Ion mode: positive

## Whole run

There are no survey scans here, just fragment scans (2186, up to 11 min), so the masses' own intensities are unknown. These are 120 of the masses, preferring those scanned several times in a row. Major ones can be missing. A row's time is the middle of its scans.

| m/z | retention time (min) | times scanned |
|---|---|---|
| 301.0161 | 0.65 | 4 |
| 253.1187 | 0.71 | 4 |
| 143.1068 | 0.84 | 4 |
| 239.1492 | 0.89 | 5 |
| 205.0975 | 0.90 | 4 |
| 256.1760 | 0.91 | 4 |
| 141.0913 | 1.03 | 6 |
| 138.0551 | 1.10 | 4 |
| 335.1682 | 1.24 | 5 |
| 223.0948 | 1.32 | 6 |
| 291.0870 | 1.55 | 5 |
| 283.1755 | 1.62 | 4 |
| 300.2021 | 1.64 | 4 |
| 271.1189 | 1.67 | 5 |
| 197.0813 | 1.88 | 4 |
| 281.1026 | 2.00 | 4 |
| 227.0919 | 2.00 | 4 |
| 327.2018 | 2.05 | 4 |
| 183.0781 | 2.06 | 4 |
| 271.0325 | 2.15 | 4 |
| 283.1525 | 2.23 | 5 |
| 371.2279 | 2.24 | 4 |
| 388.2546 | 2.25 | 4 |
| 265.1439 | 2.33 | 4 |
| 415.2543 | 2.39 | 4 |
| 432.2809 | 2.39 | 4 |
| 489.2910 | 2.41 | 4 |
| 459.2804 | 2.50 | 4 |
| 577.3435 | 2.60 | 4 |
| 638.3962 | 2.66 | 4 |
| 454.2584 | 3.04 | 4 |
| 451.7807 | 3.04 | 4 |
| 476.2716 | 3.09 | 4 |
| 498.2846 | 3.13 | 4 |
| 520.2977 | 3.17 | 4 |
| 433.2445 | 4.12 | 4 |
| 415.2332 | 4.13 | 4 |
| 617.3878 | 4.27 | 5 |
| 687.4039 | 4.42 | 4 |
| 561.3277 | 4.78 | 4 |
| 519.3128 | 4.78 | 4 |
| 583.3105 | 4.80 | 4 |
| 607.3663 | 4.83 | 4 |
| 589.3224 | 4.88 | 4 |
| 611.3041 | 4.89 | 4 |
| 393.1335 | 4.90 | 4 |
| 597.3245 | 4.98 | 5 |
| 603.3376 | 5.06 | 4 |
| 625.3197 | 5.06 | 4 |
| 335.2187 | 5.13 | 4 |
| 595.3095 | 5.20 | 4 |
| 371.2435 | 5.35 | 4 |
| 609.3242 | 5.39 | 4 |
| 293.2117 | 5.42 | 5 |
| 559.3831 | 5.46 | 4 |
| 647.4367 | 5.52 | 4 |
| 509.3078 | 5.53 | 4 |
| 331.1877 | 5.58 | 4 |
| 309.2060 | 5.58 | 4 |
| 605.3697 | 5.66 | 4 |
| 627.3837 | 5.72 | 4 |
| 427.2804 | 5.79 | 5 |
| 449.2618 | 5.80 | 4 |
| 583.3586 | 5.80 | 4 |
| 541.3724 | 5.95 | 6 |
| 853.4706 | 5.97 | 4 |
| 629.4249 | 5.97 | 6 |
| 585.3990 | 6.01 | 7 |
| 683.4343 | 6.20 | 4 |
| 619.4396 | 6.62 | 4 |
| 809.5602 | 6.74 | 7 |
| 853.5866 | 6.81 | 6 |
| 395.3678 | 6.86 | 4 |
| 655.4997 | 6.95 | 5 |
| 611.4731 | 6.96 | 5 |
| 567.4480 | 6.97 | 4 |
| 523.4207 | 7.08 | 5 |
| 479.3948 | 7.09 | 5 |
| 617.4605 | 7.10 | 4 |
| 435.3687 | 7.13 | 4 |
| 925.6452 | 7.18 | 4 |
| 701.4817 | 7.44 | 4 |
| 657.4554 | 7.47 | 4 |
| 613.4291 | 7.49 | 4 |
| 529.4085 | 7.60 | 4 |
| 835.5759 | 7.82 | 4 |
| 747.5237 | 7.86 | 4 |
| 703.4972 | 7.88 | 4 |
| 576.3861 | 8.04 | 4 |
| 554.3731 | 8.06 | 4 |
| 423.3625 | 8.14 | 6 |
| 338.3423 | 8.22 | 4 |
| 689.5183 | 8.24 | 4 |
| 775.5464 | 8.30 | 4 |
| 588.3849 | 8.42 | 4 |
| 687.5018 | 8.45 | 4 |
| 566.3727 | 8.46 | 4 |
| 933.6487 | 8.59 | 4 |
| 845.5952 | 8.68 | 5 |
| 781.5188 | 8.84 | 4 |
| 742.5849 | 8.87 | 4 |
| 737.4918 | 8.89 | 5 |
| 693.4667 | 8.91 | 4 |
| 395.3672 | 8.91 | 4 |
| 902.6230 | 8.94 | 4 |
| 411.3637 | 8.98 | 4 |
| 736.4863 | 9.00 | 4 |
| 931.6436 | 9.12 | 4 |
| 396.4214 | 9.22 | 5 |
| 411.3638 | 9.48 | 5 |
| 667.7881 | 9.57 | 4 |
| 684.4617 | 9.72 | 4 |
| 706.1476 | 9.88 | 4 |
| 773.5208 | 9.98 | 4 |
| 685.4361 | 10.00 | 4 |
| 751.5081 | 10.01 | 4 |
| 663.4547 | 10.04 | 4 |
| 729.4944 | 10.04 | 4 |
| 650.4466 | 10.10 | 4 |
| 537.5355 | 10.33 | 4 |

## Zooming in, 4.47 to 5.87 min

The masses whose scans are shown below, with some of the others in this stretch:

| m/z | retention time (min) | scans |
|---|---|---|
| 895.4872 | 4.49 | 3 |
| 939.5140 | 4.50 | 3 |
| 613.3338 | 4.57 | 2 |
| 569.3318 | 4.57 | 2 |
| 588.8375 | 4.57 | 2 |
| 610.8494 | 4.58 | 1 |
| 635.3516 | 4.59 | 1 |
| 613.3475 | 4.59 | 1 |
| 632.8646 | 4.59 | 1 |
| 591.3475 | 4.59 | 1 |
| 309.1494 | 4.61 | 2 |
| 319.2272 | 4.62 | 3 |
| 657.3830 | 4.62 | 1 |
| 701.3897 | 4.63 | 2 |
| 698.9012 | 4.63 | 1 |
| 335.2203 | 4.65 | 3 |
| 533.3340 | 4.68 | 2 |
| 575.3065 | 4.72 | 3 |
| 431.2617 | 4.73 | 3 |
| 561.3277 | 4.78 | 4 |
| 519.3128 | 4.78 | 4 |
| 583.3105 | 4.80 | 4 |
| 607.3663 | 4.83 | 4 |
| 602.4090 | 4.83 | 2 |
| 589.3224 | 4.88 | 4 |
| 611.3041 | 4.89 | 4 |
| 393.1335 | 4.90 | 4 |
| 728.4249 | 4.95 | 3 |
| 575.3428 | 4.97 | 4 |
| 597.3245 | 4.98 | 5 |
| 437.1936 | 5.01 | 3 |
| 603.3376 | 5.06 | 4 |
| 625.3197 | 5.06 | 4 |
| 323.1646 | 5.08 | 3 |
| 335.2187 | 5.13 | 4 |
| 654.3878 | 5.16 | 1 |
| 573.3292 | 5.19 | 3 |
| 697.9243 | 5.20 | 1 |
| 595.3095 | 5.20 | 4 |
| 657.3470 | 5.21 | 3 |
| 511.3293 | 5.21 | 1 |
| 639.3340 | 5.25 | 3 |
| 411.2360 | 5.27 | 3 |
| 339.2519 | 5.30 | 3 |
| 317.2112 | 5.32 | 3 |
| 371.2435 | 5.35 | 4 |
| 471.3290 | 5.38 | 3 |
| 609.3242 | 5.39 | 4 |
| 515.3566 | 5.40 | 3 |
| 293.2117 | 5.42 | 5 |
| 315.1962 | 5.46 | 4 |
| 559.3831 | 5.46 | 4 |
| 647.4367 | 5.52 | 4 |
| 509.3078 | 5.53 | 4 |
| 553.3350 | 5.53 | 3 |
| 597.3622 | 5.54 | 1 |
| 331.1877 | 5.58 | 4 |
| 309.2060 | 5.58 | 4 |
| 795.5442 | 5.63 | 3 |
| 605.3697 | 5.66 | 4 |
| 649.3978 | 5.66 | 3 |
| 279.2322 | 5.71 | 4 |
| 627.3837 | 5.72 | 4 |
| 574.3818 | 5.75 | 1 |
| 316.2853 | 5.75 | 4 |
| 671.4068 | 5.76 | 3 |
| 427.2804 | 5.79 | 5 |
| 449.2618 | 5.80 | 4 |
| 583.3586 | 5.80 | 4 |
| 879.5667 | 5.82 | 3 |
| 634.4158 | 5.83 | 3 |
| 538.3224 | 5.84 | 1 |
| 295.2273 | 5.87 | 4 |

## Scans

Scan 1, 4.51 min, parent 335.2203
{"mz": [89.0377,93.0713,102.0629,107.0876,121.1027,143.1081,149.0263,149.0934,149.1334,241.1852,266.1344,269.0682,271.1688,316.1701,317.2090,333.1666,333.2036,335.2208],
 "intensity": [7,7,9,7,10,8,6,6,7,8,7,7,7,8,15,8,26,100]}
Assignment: Best ion formula, uncertain: C20H31O4+. This scan alone may not settle the call.

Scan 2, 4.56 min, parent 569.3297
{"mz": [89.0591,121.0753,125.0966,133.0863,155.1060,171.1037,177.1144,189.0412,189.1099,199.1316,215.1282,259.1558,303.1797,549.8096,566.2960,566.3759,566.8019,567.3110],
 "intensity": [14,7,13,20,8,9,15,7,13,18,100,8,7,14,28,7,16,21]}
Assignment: Best ion formula, uncertain: C30H49O10+. This scan alone may not settle the call.
Annotated peaks: 303.1797 C15H27O6+; 215.1282 C11H19O4+; 155.1060 C9H15O2+; 125.0966 C8H13O+; 89.0591 C4H9O2+

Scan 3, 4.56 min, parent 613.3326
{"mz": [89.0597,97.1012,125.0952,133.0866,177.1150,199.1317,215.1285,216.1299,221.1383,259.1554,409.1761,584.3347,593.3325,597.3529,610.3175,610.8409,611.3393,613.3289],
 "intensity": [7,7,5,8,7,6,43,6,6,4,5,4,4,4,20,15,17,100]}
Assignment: Fragments with one fitting formula: 97.1012 C7H13+, 89.0597 C4H9O2+. Commonly read as 89.0597 (polyethylene glycol unit), though other structures fit. No formula scored well. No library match.

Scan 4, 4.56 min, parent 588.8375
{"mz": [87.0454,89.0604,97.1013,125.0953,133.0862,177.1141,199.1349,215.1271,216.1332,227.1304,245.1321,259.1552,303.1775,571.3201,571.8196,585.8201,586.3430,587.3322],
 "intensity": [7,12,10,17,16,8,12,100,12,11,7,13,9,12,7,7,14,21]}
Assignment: Fragments with one fitting formula: 97.1013 C7H13+, 89.0604 C4H9O2+. No formula scored well. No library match.

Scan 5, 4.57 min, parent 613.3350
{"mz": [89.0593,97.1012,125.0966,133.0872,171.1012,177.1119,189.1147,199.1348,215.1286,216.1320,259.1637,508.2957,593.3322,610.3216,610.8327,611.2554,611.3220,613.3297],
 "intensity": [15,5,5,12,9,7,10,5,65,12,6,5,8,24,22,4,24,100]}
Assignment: Fragments with one fitting formula: 125.0966 C8H13O+, 97.1012 C7H13+, 89.0593 C4H9O2+. Commonly read as 89.0593 (polyethylene glycol unit), though other structures fit. No formula scored well. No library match.

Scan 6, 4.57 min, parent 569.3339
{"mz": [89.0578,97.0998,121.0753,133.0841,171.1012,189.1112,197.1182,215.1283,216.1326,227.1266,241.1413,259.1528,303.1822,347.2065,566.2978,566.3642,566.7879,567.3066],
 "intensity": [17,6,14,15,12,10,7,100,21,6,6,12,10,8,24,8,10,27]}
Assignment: Best ion formula, uncertain: C30H49O10+. This scan alone may not settle the call.

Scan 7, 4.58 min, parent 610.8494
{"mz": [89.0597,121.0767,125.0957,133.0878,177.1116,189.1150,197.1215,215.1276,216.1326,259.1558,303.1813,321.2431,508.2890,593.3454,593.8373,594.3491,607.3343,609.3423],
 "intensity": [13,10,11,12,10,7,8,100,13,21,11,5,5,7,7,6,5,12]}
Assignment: Fragments with one fitting formula: 121.0767 C7H9N2+, 89.0597 C4H9O2+. No formula scored well. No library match.

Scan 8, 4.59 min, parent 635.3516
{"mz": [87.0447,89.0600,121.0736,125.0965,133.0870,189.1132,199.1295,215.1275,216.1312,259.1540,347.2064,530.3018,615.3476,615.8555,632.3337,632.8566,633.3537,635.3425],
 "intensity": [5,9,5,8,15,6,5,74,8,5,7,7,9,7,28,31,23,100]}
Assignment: Neutral losses: HF to 615.3476. Fragments with one fitting formula: 125.0965 C8H13O+, 89.0600 C4H9O2+, 87.0447 C4H7O2+. No formula scored well. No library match.

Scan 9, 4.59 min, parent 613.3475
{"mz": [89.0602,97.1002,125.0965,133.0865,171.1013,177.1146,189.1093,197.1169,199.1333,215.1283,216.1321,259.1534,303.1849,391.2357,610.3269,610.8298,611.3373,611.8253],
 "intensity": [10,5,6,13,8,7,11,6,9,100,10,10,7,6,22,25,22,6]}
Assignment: Fragments with one fitting formula: 125.0965 C8H13O+, 89.0602 C4H9O2+. No formula scored well. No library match.

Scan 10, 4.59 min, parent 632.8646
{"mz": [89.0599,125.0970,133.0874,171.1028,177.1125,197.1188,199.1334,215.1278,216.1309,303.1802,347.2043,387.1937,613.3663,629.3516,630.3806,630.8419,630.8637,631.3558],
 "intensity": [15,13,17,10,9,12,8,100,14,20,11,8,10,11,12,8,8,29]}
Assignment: Fragments with one fitting formula: 125.0970 C8H13O+, 89.0599 C4H9O2+. Commonly read as 89.0599 (polyethylene glycol unit), though other structures fit. No formula scored well. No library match.

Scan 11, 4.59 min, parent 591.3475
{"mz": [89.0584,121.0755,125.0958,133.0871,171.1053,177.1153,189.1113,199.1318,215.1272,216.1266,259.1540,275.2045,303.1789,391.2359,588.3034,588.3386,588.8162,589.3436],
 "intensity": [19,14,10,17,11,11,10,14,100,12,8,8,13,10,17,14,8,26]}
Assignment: Fragments with one fitting formula: 121.0755 C7H9N2+. No formula scored well. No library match.

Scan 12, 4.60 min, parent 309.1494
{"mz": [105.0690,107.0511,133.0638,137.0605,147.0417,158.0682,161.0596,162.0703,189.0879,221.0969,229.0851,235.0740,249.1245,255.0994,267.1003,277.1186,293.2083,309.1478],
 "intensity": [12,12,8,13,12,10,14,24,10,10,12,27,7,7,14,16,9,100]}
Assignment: Composition C20H21O3+; not identified further. This scan alone may not settle the call.

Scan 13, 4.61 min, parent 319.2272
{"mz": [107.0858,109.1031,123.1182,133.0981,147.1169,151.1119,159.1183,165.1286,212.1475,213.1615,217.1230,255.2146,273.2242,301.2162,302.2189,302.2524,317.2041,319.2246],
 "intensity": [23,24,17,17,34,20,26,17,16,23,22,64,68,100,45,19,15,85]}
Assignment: Neutral losses: H2O to 301.2162. Fragments with one fitting formula: 151.1119 C10H15O+, 147.1169 C11H15+, 107.0858 C8H11+. No formula scored well. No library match.

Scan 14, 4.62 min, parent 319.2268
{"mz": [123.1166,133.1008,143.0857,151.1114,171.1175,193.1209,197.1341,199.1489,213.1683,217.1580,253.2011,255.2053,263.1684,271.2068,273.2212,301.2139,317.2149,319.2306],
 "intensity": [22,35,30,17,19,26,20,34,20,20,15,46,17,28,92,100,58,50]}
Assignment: Composition C20H31O3+; not identified further. This scan alone may not settle the call.

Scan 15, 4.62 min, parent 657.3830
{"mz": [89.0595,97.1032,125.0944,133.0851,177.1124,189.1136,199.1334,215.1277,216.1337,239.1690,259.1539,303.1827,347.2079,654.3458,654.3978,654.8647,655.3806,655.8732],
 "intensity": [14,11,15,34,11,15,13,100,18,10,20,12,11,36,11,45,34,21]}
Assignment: Fragments with one fitting formula: 89.0595 C4H9O2+. No formula scored well. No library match.

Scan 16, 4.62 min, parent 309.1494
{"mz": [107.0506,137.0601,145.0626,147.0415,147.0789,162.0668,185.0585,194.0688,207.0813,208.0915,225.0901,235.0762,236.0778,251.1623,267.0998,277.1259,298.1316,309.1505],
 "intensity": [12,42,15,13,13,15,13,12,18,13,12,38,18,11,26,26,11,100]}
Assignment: Composition C20H21O3+; not identified further. This scan alone may not settle the call.

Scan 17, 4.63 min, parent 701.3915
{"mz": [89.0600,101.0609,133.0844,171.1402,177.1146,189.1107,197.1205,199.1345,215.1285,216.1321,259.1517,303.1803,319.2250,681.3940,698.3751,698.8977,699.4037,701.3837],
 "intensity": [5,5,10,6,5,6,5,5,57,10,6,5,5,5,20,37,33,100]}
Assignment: Fragments with one fitting formula: 89.0600 C4H9O2+. No formula scored well. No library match.

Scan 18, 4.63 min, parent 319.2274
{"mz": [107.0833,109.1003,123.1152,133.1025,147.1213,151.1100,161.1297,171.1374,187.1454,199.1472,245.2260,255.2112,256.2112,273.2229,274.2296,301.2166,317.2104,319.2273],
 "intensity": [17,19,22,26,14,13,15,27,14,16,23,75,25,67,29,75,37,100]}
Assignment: Ion C20H31O3+, likely [M+H]+ of C20H30O3; structure open.

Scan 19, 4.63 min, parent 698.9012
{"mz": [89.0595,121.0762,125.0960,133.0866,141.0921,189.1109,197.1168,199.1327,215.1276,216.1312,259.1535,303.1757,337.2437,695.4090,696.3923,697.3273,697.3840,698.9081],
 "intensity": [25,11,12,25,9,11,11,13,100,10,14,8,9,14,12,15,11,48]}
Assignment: Fragments with one fitting formula: 121.0762 C7H9N2+, 89.0595 C4H9O2+. Commonly read as 89.0595 (polyethylene glycol unit), though other structures fit. No formula scored well. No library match.

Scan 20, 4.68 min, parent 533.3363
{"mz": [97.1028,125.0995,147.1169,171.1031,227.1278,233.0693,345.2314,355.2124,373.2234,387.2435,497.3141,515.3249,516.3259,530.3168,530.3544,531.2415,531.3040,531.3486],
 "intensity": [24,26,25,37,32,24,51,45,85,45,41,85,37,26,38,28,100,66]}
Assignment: Fragments with one fitting formula: 147.1169 C11H15+. No formula scored well. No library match.

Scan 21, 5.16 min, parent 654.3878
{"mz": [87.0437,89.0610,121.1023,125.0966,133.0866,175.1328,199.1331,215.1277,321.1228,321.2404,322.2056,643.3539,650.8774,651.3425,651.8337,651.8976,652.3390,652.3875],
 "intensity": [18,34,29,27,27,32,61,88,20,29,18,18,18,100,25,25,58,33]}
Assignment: Fragments with one fitting formula: 125.0966 C8H13O+, 87.0437 C4H7O2+. No formula scored well. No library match.

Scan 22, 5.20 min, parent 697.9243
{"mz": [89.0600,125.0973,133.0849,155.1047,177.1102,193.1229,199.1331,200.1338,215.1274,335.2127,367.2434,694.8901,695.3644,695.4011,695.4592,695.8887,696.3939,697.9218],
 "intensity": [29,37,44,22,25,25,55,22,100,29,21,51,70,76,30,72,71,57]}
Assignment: Fragments with one fitting formula: 89.0600 C4H9O2+. Commonly read as 89.0600 (polyethylene glycol unit), though other structures fit. No formula scored well. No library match.

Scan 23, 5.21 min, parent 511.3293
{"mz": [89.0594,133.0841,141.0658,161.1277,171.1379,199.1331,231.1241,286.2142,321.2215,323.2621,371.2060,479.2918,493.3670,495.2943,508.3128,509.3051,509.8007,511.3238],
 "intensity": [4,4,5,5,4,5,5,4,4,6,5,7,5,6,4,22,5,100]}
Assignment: Fragments with one fitting formula: 141.0658 C6H9N2O2+, 89.0594 C4H9O2+. Commonly read as 89.0594 (polyethylene glycol unit), though other structures fit. No formula scored well. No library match.

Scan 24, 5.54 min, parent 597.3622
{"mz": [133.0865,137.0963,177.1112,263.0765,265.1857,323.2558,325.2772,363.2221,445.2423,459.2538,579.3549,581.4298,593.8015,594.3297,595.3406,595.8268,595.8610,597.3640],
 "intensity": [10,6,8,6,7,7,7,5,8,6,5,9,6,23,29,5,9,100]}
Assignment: Best ion formula, uncertain: C32H53O10+. The call may need more than this one scan.

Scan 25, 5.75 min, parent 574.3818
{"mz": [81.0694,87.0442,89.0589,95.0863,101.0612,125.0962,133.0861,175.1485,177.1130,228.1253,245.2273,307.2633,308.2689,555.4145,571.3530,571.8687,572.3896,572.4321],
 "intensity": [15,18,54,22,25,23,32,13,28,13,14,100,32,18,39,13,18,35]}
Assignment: Fragments with one fitting formula: 125.0962 C8H13O+, 95.0863 C7H11+, 87.0442 C4H7O2+, 81.0694 C6H9+. No formula scored well. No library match.

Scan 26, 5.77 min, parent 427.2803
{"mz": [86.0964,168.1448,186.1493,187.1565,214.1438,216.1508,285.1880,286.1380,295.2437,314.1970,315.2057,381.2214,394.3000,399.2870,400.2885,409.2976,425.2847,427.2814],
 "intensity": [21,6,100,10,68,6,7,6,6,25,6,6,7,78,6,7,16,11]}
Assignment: Composition C22H39N2O6+; not identified further. Likely class: Peptidomimetics.
Annotated peaks: 427.2814 C22H39N2O6+ (precursor); 399.2870 C21H39N2O5+ (CO lost); 315.2057 C19H27N2O2+; 314.1970 C16H28NO5+; 214.1438 C11H20NO3+; 186.1493 C10H20NO2+; 86.0964 C5H12N+

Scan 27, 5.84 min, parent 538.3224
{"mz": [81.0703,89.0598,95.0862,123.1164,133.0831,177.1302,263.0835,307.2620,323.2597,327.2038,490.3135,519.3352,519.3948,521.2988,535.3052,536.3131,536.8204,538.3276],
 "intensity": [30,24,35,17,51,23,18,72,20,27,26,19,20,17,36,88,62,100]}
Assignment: Fragments with one fitting formula: 123.1164 C9H15+, 95.0862 C7H11+, 89.0598 C4H9O2+, 81.0703 C6H9+. Commonly read as 89.0598 (polyethylene glycol unit), though other structures fit. No formula scored well. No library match.

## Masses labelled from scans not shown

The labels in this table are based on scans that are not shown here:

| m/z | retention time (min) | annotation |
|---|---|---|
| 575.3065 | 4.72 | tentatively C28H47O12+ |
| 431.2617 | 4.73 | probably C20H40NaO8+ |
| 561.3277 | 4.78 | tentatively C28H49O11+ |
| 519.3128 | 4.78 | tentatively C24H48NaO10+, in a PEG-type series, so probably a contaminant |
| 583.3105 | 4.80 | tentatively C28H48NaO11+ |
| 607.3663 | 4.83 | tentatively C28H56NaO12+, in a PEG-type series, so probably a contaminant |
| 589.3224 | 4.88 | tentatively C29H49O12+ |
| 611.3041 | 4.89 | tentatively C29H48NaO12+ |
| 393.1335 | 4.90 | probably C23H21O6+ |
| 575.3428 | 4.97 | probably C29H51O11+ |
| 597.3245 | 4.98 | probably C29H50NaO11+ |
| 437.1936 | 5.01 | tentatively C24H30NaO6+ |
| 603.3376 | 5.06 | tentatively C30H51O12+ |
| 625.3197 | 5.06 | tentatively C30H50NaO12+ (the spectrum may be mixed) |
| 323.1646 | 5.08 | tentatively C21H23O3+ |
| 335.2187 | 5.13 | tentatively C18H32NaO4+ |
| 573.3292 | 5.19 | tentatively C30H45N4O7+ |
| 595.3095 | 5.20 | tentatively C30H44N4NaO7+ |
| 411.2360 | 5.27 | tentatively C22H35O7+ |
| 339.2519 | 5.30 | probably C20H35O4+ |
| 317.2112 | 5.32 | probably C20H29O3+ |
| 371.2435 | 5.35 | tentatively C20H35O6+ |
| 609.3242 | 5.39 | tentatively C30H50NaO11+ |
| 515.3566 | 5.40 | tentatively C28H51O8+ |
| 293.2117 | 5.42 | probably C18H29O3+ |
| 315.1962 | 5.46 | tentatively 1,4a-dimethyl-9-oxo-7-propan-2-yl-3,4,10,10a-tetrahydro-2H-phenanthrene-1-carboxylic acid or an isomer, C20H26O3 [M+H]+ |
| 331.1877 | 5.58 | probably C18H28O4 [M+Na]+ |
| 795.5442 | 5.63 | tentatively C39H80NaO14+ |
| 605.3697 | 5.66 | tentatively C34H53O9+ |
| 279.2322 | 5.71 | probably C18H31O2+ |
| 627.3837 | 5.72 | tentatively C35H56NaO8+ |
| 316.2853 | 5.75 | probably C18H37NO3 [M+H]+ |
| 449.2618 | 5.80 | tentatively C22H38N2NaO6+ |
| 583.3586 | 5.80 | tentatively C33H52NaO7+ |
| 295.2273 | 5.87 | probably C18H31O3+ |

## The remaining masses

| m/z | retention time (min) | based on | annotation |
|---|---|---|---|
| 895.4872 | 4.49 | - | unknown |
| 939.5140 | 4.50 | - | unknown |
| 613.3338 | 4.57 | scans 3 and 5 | unknown |
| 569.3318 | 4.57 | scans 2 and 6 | tentatively C30H49O10+, in a PEG-type series, so probably a contaminant |
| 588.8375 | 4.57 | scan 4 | unknown |
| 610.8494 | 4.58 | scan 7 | unknown |
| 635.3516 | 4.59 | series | probably an ethoxylated polymer, in a series with steps of C2H4O |
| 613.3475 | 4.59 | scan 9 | unknown |
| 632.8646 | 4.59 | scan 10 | unknown |
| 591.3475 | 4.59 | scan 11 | unknown |
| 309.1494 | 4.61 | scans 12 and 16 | probably C20H21O3+ |
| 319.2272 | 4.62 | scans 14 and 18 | probably C20H30O3 [M+H]+ |
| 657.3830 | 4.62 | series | probably an ethoxylated polymer, in a series with steps of C2H4O |
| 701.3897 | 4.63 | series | probably an ethoxylated polymer, in a series with steps of C2H4O |
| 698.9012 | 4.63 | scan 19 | unknown |
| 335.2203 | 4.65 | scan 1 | tentatively C20H31O4+ |
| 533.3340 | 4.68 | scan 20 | unknown |
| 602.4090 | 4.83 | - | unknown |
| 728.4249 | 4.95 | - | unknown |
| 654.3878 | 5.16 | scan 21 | unknown |
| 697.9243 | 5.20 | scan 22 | unknown |
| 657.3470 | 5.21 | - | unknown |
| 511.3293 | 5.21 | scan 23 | unknown |
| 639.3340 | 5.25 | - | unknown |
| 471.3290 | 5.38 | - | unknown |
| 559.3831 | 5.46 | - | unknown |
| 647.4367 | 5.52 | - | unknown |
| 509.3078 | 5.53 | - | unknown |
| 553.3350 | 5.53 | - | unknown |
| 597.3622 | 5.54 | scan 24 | tentatively C32H53O10+ |
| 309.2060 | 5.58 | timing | probably [M+H]+ of the molecule that gives 331.1877 (C18H28O4) |
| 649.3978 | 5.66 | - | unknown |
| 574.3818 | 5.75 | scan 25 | unknown |
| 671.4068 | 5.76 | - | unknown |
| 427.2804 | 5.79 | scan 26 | C22H39N2O6+ |
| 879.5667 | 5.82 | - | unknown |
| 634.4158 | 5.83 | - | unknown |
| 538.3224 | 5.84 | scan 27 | unknown |

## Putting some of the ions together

- At 5.58 min, 2 masses probably come from one molecule, C18H28O4: 331.1877 [M+Na]+ and 309.2060 [M+H]+.